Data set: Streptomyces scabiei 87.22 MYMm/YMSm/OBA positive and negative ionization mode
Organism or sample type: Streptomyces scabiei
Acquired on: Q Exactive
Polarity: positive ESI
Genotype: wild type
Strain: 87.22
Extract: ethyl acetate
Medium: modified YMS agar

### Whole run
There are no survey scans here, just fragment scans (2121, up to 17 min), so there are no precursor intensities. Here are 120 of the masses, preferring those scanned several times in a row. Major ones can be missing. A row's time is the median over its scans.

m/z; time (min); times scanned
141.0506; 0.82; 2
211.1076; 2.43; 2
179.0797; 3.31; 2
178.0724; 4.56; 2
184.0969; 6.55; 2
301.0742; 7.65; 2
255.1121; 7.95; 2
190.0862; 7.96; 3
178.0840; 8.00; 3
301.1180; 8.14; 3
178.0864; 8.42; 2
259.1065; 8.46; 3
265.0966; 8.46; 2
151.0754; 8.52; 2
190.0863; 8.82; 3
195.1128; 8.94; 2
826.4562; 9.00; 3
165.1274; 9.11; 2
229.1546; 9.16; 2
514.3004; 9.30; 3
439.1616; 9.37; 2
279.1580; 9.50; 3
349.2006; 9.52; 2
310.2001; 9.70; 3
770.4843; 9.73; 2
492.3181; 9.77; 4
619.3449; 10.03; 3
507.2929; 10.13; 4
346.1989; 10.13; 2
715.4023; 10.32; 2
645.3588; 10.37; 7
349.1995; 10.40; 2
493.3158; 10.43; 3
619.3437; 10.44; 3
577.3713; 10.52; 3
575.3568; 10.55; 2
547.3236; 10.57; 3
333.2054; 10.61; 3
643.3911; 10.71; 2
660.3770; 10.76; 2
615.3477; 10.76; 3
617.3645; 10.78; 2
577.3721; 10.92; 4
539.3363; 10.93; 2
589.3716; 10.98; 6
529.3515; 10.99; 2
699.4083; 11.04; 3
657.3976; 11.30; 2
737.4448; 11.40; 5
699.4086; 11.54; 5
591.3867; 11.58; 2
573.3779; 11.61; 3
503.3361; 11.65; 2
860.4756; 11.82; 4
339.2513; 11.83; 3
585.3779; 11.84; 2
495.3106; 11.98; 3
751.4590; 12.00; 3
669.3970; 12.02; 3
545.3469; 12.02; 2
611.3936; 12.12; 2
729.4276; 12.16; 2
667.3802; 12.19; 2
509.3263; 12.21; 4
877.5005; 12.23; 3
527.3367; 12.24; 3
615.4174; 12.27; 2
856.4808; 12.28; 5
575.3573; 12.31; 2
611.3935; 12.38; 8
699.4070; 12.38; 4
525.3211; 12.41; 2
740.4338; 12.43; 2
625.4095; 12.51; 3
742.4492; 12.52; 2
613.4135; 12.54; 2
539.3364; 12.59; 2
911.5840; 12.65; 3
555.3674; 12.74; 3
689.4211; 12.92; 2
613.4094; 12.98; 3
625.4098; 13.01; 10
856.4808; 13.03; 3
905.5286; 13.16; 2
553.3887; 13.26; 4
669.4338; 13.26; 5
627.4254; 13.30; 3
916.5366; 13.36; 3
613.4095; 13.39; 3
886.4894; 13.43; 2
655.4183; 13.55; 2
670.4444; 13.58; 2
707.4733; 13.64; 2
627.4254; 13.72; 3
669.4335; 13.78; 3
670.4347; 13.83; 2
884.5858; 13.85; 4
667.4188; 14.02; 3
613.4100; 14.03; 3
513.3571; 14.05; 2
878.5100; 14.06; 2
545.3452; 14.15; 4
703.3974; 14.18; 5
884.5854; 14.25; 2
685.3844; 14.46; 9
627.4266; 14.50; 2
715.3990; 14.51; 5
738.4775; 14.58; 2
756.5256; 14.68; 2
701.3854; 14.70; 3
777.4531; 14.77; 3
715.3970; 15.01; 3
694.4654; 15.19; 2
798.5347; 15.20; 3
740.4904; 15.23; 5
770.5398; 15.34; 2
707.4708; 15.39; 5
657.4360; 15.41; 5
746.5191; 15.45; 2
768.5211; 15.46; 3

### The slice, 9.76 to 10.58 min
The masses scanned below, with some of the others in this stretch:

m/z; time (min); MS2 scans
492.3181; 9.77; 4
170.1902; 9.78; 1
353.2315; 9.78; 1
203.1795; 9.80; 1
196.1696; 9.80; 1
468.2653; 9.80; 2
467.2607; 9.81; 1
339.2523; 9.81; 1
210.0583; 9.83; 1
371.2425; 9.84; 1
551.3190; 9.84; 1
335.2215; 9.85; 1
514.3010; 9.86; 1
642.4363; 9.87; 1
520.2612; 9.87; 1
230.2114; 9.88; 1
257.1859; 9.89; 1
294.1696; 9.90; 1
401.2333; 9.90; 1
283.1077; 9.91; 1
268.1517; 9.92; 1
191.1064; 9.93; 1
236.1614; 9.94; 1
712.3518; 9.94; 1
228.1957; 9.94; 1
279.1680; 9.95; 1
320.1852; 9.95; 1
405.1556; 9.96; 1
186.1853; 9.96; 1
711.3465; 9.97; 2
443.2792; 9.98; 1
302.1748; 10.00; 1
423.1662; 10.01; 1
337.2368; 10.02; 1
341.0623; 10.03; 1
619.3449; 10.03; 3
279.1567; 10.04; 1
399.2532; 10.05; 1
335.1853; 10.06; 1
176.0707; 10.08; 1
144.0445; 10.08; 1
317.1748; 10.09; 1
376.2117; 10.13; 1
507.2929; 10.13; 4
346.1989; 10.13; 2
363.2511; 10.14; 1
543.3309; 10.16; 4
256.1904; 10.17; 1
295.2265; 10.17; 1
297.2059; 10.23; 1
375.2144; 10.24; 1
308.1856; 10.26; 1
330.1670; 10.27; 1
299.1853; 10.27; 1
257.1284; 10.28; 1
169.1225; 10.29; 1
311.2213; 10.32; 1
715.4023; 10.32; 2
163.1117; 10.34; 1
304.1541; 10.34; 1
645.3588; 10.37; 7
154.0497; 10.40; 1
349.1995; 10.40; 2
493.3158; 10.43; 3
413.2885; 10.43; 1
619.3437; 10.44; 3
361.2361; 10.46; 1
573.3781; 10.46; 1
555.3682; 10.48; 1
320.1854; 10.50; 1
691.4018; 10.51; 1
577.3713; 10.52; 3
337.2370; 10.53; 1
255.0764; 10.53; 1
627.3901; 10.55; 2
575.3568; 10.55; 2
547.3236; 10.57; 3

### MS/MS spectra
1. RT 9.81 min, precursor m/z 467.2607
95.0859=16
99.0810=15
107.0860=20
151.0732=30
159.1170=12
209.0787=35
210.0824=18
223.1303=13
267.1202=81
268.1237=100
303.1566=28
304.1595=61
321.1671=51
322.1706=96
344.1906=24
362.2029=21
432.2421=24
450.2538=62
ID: Small ions: 159.1170 C12H15+, 107.0860 C8H11+, 99.0810 C6H11O+, 95.0859 C7H11+.

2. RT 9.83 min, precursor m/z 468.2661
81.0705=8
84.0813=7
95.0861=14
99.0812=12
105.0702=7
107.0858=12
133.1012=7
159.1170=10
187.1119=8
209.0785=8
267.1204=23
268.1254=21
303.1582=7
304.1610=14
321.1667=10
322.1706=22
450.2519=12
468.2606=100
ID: Small ions: 159.1170 C12H15+, 133.1012 C10H13+, 107.0858 C8H11+, 105.0702 C8H9+, 95.0861 C7H11+, 84.0813 C5H10N+. Often a marker: 84.0813 (lysine or pipecolate immonium); isomers are possible.

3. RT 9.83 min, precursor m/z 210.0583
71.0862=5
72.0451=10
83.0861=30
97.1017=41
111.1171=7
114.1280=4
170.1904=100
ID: Composition C10H12NO2S+; not identified further. A better scan would help confirm this. Some main peaks are unassigned, so the spectrum may be mixed.

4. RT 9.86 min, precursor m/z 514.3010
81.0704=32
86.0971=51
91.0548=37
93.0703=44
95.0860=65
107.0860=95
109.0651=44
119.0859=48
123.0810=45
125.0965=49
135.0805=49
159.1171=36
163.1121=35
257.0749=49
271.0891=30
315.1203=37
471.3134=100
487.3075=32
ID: Small ions: 163.1121 C11H15O+, 159.1171 C12H15+, 135.0805 C9H11O+, 125.0965 C8H13O+, 123.0810 C8H11O+, 119.0859 C9H11+, 109.0651 C7H9O+, 107.0860 C8H11+, 95.0860 C7H11+, 93.0703 C7H9+, 91.0548 C7H7+, 81.0704 C6H9+. Often a marker: 91.0548 (benzyl or tropylium); isomers are possible.

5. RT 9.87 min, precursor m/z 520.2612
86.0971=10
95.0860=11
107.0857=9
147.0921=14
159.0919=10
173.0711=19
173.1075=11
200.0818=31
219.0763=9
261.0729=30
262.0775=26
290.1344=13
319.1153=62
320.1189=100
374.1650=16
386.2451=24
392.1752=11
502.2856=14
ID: Small ions: 173.1075 C11H13N2+, 159.0919 C10H11N2+, 147.0921 C9H11N2+, 107.0857 C8H11+, 95.0860 C7H11+.

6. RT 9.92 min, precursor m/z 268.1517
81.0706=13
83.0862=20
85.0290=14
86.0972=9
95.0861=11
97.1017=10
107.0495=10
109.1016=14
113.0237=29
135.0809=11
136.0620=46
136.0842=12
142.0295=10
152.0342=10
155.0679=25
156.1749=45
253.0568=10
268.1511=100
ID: C12H23NNaO4+; most likely C12H23NO4 as [M+Na]+. No structure assigned. Another ion of the same compound would help confirm this.
Fragment ions:
268.1511 = C12H23NNaO4+ (precursor)
156.1749 = C10H22N+
155.0679 = C6H12NaO3+
135.0809 = C9H11O+
113.0237 = C5H5O3+
109.1016 = C8H13+
107.0495 = C7H7O+
97.1017 = C7H13+
95.0861 = C7H11+
86.0972 = C5H12N+
85.0290 = C4H5O2+
83.0862 = C6H11+
81.0706 = C6H9+

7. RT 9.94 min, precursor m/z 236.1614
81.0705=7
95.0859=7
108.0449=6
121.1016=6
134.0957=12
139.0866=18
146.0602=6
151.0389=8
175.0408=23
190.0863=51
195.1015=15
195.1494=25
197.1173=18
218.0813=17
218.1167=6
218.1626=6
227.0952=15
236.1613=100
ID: Small ions: 95.0859 C7H11+.

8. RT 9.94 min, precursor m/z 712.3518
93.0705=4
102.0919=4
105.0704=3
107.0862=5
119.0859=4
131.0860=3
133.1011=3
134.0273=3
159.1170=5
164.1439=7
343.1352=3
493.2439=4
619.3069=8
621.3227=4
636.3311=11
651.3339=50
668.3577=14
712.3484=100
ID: Small ions: 164.1439 C11H18N+, 159.1170 C12H15+, 133.1011 C10H13+, 131.0860 C10H11+, 119.0859 C9H11+, 107.0862 C8H11+, 105.0704 C8H9+, 102.0919 C5H12NO+, 93.0705 C7H9+.

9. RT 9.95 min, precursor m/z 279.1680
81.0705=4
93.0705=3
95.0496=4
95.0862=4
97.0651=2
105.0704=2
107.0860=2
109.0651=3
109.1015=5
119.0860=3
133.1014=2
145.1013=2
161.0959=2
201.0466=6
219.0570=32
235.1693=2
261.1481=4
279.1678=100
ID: Composition C13H24N2NaO3+; not identified further. Another ion of the same compound would help confirm this.

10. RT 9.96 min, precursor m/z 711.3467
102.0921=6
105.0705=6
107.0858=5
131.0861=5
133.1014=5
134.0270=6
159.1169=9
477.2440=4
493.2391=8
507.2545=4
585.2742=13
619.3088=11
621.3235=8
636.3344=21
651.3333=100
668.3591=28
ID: Small ions: 159.1169 C12H15+, 133.1014 C10H13+, 131.0861 C10H11+, 107.0858 C8H11+, 105.0705 C8H9+.

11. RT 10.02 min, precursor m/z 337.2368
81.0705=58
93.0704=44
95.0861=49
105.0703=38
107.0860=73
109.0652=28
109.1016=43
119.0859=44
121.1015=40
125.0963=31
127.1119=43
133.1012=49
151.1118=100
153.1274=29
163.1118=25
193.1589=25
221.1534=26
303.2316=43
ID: Small ions: 163.1118 C11H15O+, 153.1274 C10H17O+, 151.1118 C10H15O+, 133.1012 C10H13+, 127.1119 C8H15O+, 125.0963 C8H13O+, 121.1015 C9H13+, 119.0859 C9H11+, 109.1016 C8H13+, 109.0652 C7H9O+, 107.0860 C8H11+, 105.0703 C8H9+, 95.0861 C7H11+, 93.0704 C7H9+, 81.0705 C6H9+.

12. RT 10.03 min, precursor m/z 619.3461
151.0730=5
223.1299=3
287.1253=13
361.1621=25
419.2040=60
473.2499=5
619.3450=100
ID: C32H52NaO10+; most likely C32H52O10 as [M+Na]+. No structure assigned.
Fragment ions:
619.3450 = C32H52NaO10+ (precursor)
419.2040 = C21H32NaO7+
361.1621 = C18H26NaO6+
287.1253 = C15H20NaO4+
223.1299 = C11H20NaO3+
151.0730 = C7H12NaO2+

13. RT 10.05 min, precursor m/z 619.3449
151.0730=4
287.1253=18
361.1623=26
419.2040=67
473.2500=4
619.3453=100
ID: C32H52NaO10+; most likely C32H52O10 as [M+Na]+. No structure assigned.
Fragment ions:
619.3453 = C32H52NaO10+ (precursor)
419.2040 = C21H32NaO7+
361.1623 = C18H26NaO6+
287.1253 = C15H20NaO4+
151.0730 = C7H12NaO2+

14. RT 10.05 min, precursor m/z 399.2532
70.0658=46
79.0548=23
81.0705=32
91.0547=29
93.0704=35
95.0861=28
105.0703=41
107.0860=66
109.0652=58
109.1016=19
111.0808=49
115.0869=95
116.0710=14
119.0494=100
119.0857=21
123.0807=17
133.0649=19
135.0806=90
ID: Small ions: 135.0806 C9H11O+, 123.0807 C8H11O+, 119.0857 C9H11+, 116.0710 C5H10NO2+, 115.0869 C5H11N2O+, 111.0808 C7H11O+, 109.1016 C8H13+, 109.0652 C7H9O+, 107.0860 C8H11+, 105.0703 C8H9+, 95.0861 C7H11+, 93.0704 C7H9+, 91.0547 C7H7+, 81.0705 C6H9+, 79.0548 C6H7+. Often a marker: 91.0547 (benzyl or tropylium); isomers are possible.

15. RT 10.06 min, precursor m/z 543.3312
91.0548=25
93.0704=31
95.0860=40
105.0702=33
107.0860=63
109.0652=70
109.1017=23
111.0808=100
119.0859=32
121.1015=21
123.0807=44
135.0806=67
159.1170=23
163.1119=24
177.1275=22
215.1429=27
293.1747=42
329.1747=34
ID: Composition C32H47O7+; not identified further.
Fragment ions:
329.1747 = C20H25O4+
293.1747 = C17H25O4+
215.1429 = C15H19O+
177.1275 = C12H17O+
163.1119 = C11H15O+
159.1170 = C12H15+
135.0806 = C9H11O+
123.0807 = C8H11O+
121.1015 = C9H13+
119.0859 = C9H11+
111.0808 = C7H11O+
109.1017 = C8H13+
109.0652 = C7H9O+
107.0860 = C8H11+
105.0702 = C8H9+
95.0860 = C7H11+
93.0704 = C7H9+
91.0548 = C7H7+

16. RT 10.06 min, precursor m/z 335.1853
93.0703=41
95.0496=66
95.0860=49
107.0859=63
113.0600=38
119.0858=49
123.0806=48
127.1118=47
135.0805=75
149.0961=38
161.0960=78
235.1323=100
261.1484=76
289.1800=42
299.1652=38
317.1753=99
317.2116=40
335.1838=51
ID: Mass differences fit H2O to 317.1753, 2 H2O to 299.1652, CH2O2 to 289.1800. Small ions: 161.0960 C11H13O+, 149.0961 C10H13O+, 135.0805 C9H11O+, 127.1118 C8H15O+, 123.0806 C8H11O+, 119.0858 C9H11+, 113.0600 C6H9O2+, 107.0859 C8H11+, 95.0860 C7H11+, 95.0496 C6H7O+, 93.0703 C7H9+.

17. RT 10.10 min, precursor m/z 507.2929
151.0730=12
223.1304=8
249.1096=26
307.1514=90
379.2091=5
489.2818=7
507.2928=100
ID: C26H44NaO8+; most likely C26H44O8 as [M+Na]+. No structure assigned.
Fragment ions:
507.2928 = C26H44NaO8+ (precursor)
489.2818 = C26H42NaO7+ (loss of H2O)
379.2091 = C19H32NaO6+
307.1514 = C15H24NaO5+
249.1096 = C12H18NaO4+
223.1304 = C11H20NaO3+
151.0730 = C7H12NaO2+

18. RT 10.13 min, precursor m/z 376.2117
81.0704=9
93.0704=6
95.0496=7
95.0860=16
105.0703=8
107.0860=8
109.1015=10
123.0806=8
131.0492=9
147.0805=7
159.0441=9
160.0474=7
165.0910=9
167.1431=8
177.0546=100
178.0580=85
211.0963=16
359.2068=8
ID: Best ion formula, uncertain: C21H30NO5+.
Fragment ions:
211.0963 = C11H15O4+
177.0546 = C10H9O3+
167.1431 = C11H19O+
165.0910 = C10H13O2+
159.0441 = C10H7O2+
147.0805 = C10H11O+
131.0492 = C9H7O+
123.0806 = C8H11O+
109.1015 = C8H13+
107.0860 = C8H11+
105.0703 = C8H9+
95.0860 = C7H11+
95.0496 = C6H7O+
93.0704 = C7H9+
81.0704 = C6H9+

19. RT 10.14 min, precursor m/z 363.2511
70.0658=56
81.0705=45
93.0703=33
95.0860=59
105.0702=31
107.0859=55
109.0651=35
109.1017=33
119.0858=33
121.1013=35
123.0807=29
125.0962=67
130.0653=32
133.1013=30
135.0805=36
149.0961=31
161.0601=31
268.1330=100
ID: Small ions: 149.0961 C10H13O+, 135.0805 C9H11O+, 133.1013 C10H13+, 130.0653 C9H8N+, 125.0962 C8H13O+, 123.0807 C8H11O+, 121.1013 C9H13+, 119.0858 C9H11+, 109.1017 C8H13+, 109.0651 C7H9O+, 107.0859 C8H11+, 105.0702 C8H9+, 95.0860 C7H11+, 93.0703 C7H9+, 81.0705 C6H9+. Often a marker: 130.0653 (indole methylene); isomers are possible.

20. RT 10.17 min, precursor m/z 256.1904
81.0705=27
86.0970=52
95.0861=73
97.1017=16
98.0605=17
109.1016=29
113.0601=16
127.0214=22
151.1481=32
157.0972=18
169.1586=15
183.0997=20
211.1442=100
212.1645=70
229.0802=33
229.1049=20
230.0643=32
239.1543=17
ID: Small ions: 169.1586 C11H21O+, 151.1481 C11H19+, 113.0601 C6H9O2+, 109.1016 C8H13+, 98.0605 C5H8NO+, 97.1017 C7H13+, 95.0861 C7H11+, 86.0970 C5H12N+, 81.0705 C6H9+. Often a marker: 86.0970 (leucine or isoleucine immonium); isomers are possible.

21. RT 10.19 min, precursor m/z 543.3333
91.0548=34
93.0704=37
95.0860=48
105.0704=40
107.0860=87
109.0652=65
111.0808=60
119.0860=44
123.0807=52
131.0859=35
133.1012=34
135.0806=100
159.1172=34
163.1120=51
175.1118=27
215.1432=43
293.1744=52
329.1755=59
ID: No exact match. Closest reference: Cucurbitacin IIb, CC(C)(O)CCC(=O)C(C)(O)C1C(O)CC2(C)C3CC=C4C(CC(O)C(O)C4(C)C)C3(C)C(=O)CC12C ([M+H-2H2O]+ 485.3262), shifted by +58.0055 (+C2H2O2). Ion formula C32H47O7+. The formula is firmer than the structure.
Fragment ions:
175.1118 = C12H15O+
163.1120 = C11H15O+
159.1172 = C12H15+
135.0806 = C9H11O+
133.1012 = C10H13+
131.0859 = C10H11+
123.0807 = C8H11O+
119.0860 = C9H11+
111.0808 = C7H11O+
109.0652 = C7H9O+
107.0860 = C8H11+
105.0704 = C8H9+
95.0860 = C7H11+
93.0704 = C7H9+
91.0548 = C7H7+

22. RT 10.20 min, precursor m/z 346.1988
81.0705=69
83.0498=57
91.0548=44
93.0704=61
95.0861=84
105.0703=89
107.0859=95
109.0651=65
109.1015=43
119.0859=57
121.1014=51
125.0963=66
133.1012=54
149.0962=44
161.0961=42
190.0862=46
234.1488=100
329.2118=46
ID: Small ions: 161.0961 C11H13O+, 149.0962 C10H13O+, 133.1012 C10H13+, 125.0963 C8H13O+, 121.1014 C9H13+, 119.0859 C9H11+, 109.1015 C8H13+, 109.0651 C7H9O+, 107.0859 C8H11+, 105.0703 C8H9+, 95.0861 C7H11+, 93.0704 C7H9+, 91.0548 C7H7+, 83.0498 C5H7O+, 81.0705 C6H9+. Often a marker: 91.0548 (benzyl or tropylium); isomers are possible. Ranked ion formulas (unconfirmed): C18H29NNaO4+, score 0.13.

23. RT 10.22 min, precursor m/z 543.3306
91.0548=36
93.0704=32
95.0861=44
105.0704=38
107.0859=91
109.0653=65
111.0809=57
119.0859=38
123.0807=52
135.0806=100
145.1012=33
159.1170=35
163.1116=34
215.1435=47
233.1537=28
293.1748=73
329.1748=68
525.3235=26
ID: Composition C32H47O7+; not identified further.
Fragment ions:
525.3235 = C32H45O6+ (loss of H2O)
329.1748 = C20H25O4+
293.1748 = C17H25O4+
233.1537 = C15H21O2+
215.1435 = C15H19O+
163.1116 = C11H15O+
159.1170 = C12H15+
145.1012 = C11H13+
135.0806 = C9H11O+
123.0807 = C8H11O+
119.0859 = C9H11+
111.0809 = C7H11O+
109.0653 = C7H9O+
107.0859 = C8H11+
105.0704 = C8H9+
95.0861 = C7H11+
93.0704 = C7H9+
91.0548 = C7H7+

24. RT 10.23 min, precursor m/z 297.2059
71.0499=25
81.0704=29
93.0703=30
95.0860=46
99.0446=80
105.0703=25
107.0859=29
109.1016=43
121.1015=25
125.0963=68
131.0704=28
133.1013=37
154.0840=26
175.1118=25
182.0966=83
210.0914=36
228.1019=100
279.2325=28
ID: Small ions: 133.1013 C10H13+, 131.0704 C6H11O3+, 125.0963 C8H13O+, 121.1015 C9H13+, 109.1016 C8H13+, 107.0859 C8H11+, 105.0703 C8H9+, 99.0446 C5H7O2+, 95.0860 C7H11+, 93.0703 C7H9+, 81.0704 C6H9+.

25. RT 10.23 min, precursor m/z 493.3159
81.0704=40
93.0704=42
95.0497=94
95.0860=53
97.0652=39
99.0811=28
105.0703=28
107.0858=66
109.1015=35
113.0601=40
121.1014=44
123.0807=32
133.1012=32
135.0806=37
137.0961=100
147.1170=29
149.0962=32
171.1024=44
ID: Composition C28H45O7+; not identified further.
Fragment ions:
171.1024 = C9H15O3+
149.0962 = C10H13O+
147.1170 = C11H15+
137.0961 = C9H13O+
135.0806 = C9H11O+
133.1012 = C10H13+
123.0807 = C8H11O+
121.1014 = C9H13+
113.0601 = C6H9O2+
109.1015 = C8H13+
107.0858 = C8H11+
105.0703 = C8H9+
99.0811 = C6H11O+
97.0652 = C6H9O+
95.0860 = C7H11+
95.0497 = C6H7O+
93.0704 = C7H9+
81.0704 = C6H9+

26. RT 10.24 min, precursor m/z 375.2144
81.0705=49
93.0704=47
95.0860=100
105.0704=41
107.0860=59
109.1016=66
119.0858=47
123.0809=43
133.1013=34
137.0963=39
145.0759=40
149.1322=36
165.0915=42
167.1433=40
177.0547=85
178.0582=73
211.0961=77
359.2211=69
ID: Small ions: 167.1433 C11H19O+, 165.0915 C10H13O2+, 145.0759 C9H9N2+, 137.0963 C9H13O+, 133.1013 C10H13+, 123.0809 C8H11O+, 119.0858 C9H11+, 109.1016 C8H13+, 107.0860 C8H11+, 105.0704 C8H9+, 95.0860 C7H11+, 93.0704 C7H9+.

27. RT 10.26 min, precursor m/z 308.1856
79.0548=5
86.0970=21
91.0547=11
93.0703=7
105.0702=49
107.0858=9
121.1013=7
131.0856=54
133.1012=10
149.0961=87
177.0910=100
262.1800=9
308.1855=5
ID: Neutral formula C17H25NO4 ([M+H]+); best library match C-7-methyl substituted CFA-Ile, SMILES CCC(C)C(NC(=O)C1=CC(C)CC2C(=O)CCC12)C(=O)O. Isomers are not excluded.
Fragment ions:
308.1855 = C17H26NO4+ (precursor)
262.1800 = C16H24NO2+ (loss of CH2O2)
177.0910 = C11H13O2+
149.0961 = C10H13O+
133.1012 = C10H13+
131.0856 = C10H11+
121.1013 = C9H13+
107.0858 = C8H11+
105.0702 = C8H9+
93.0703 = C7H9+
91.0547 = C7H7+
86.0970 = C5H12N+
79.0548 = C6H7+

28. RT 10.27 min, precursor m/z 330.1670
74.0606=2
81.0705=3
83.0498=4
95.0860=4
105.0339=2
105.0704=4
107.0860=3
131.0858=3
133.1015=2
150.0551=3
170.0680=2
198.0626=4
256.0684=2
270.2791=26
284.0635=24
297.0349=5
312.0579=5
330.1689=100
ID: Appears at about the same time as scan 27, and together they fit one molecule, C17H25NO4, as [M+H]+ there and [M+Na]+ here. So this ion is probably C17H25NNaO4+.

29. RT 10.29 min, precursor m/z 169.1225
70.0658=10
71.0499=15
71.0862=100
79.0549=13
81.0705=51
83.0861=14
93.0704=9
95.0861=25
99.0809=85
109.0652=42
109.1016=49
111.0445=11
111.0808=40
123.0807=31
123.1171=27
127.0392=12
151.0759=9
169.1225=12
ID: C10H17O2+; most likely C10H16O2 as [M+H]+. No structure assigned.
Fragment ions:
169.1225 = C10H17O2+ (precursor)
123.1171 = C9H15+ (loss of CH2O2)
123.0807 = C8H11O+ (loss of C2H6O)
111.0808 = C7H11O+ (loss of C3H6O)
111.0445 = C6H7O2+ (loss of C4H10)
109.1016 = C8H13+ (loss of C2H4O2)
109.0652 = C7H9O+ (loss of C3H8O)
99.0809 = C6H11O+ (loss of C4H6O)
95.0861 = C7H11+ (loss of C3H6O2)
93.0704 = C7H9+ (loss of C3H8O2)
83.0861 = C6H11+ (loss of C4H6O2)
81.0705 = C6H9+ (loss of C4H8O2)
79.0549 = C6H7+ (loss of C4H10O2)
71.0862 = C5H11+ (loss of C5H6O2)
71.0499 = C4H7O+ (loss of C6H10O)

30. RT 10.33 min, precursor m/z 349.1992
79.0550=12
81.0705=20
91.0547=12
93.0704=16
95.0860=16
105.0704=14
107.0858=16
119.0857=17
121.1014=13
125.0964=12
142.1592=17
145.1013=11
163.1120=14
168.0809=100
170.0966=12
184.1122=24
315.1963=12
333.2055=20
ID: Small ions: 170.0966 C12H12N+, 163.1120 C11H15O+, 145.1013 C11H13+, 142.1592 C9H20N+, 125.0964 C8H13O+, 121.1014 C9H13+, 119.0857 C9H11+, 107.0858 C8H11+, 105.0704 C8H9+, 95.0860 C7H11+, 93.0704 C7H9+, 91.0547 C7H7+.

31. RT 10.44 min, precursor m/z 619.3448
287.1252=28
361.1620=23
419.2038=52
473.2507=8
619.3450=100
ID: C32H52NaO10+; most likely C32H52O10 as [M+Na]+. No structure assigned.
Fragment ions:
619.3450 = C32H52NaO10+ (precursor)
473.2507 = C25H38NaO7+
419.2038 = C21H32NaO7+
361.1620 = C18H26NaO6+
287.1252 = C15H20NaO4+

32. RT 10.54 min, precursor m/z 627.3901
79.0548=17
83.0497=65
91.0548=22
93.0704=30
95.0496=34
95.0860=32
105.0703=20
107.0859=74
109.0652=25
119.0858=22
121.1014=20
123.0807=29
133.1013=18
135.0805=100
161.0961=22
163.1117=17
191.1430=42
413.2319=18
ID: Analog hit: carbenoxolone | CC1(C(=O)O)CCC2(C)CCC3(C)C(=CC(=O)C4C5(C)CCC(OC(=O)CCC(=O)O)C(C)(C)C5CCC43C)C2C1 | [M+H]+ | delta +56.0262 | +C3H4O. Formula C37H54O8, [M+H]+. Treat the relationship as a lead only.
Fragment ions:
191.1430 = C13H19O+
163.1117 = C11H15O+
161.0961 = C11H13O+
135.0805 = C9H11O+
133.1013 = C10H13+
123.0807 = C8H11O+
121.1014 = C9H13+
119.0858 = C9H11+
109.0652 = C7H9O+
107.0859 = C8H11+
105.0703 = C8H9+
95.0860 = C7H11+
95.0496 = C6H7O+
93.0704 = C7H9+
91.0548 = C7H7+
83.0497 = C5H7O+
79.0548 = C6H7+

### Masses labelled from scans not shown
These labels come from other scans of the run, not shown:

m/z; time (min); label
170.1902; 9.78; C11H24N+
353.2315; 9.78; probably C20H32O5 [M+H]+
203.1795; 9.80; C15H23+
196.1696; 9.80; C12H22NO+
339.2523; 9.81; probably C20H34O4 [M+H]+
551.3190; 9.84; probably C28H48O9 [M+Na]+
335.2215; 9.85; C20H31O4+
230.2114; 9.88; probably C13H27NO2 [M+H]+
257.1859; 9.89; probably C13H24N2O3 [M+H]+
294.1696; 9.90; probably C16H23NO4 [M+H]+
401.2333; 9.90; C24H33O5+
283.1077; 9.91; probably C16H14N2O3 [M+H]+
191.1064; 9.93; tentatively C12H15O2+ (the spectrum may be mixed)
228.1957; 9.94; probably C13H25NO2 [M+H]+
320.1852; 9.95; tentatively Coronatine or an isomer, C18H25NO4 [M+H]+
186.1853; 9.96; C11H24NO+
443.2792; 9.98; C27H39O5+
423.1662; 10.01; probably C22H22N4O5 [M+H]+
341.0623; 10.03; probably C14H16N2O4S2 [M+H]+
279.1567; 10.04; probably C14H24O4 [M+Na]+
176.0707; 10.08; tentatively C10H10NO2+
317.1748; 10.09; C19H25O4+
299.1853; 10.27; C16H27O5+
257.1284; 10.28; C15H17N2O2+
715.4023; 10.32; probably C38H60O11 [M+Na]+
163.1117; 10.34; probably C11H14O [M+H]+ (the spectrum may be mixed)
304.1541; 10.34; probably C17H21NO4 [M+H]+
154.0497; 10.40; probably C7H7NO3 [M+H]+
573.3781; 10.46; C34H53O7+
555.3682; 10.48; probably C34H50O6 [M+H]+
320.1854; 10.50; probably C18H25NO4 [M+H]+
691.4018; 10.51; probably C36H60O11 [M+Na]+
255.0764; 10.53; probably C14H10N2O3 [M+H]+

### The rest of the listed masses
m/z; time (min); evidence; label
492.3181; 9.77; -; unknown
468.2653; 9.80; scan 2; unknown
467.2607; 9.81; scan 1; unknown
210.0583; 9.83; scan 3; probably C10H12NO2S+ (the spectrum may be mixed)
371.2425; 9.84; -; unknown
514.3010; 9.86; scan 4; unknown
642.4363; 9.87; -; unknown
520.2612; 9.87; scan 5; unknown
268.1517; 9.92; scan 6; probably C12H23NO4 [M+Na]+
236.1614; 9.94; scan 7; unknown
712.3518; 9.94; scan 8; unknown
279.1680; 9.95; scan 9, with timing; probably [M+Na]+ of the molecule that gives 257.1859 (C13H24N2O3)
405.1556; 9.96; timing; probably [M+H-H2O]+ of the molecule that gives 423.1662 (C22H22N4O5)
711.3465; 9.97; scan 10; unknown
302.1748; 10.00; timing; probably [M+H-H2O]+ of the molecule that gives 320.1852 (tentatively Coronatine or an isomer)
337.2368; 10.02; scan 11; unknown
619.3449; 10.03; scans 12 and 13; probably C32H52O10 [M+Na]+
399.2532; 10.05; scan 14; unknown
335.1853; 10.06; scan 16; unknown
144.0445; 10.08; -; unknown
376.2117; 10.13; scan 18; tentatively C21H30NO5+
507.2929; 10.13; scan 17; probably C26H44O8 [M+Na]+
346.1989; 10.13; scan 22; unknown
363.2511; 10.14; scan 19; unknown
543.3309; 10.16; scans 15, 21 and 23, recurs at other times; C32H47O7+ (perhaps background, or a peak's tail)
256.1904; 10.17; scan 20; unknown
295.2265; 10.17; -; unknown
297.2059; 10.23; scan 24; unknown
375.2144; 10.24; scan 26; unknown
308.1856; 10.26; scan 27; putatively C-7-methyl substituted CFA-Ile or an isomer, C17H25NO4 [M+H]+
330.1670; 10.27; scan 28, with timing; probably [M+Na]+ of the molecule that gives 308.1856 (putatively C-7-methyl substituted CFA-Ile or an isomer)
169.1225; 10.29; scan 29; probably C10H16O2 [M+H]+
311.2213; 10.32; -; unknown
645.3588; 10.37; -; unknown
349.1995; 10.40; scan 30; unknown
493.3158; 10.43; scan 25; C28H45O7+
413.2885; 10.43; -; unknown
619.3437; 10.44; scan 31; probably C32H52O10 [M+Na]+
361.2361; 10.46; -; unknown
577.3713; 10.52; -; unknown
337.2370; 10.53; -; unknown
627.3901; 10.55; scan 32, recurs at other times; probably C37H54O8 [M+H]+ (perhaps background, or a peak's tail)
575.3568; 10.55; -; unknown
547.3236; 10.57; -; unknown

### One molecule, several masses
- At 9.89 min, 2 masses probably come from one molecule, C13H24N2O3: 257.1859 [M+H]+ and 279.1680 [M+Na]+.
- At 9.95 min, 2 masses probably come from one molecule, tentatively Coronatine or an isomer (C18H25NO4): 320.1852 [M+H]+ and 302.1748 [M+H-H2O]+.
- At 10.01 min, 2 masses probably come from one molecule, C22H22N4O5: 423.1662 [M+H]+ and 405.1556 [M+H-H2O]+.
- At 10.26 min, 2 masses probably come from one molecule, putatively C-7-methyl substituted CFA-Ile or an isomer (C17H25NO4): 308.1856 [M+H]+ and 330.1670 [M+Na]+.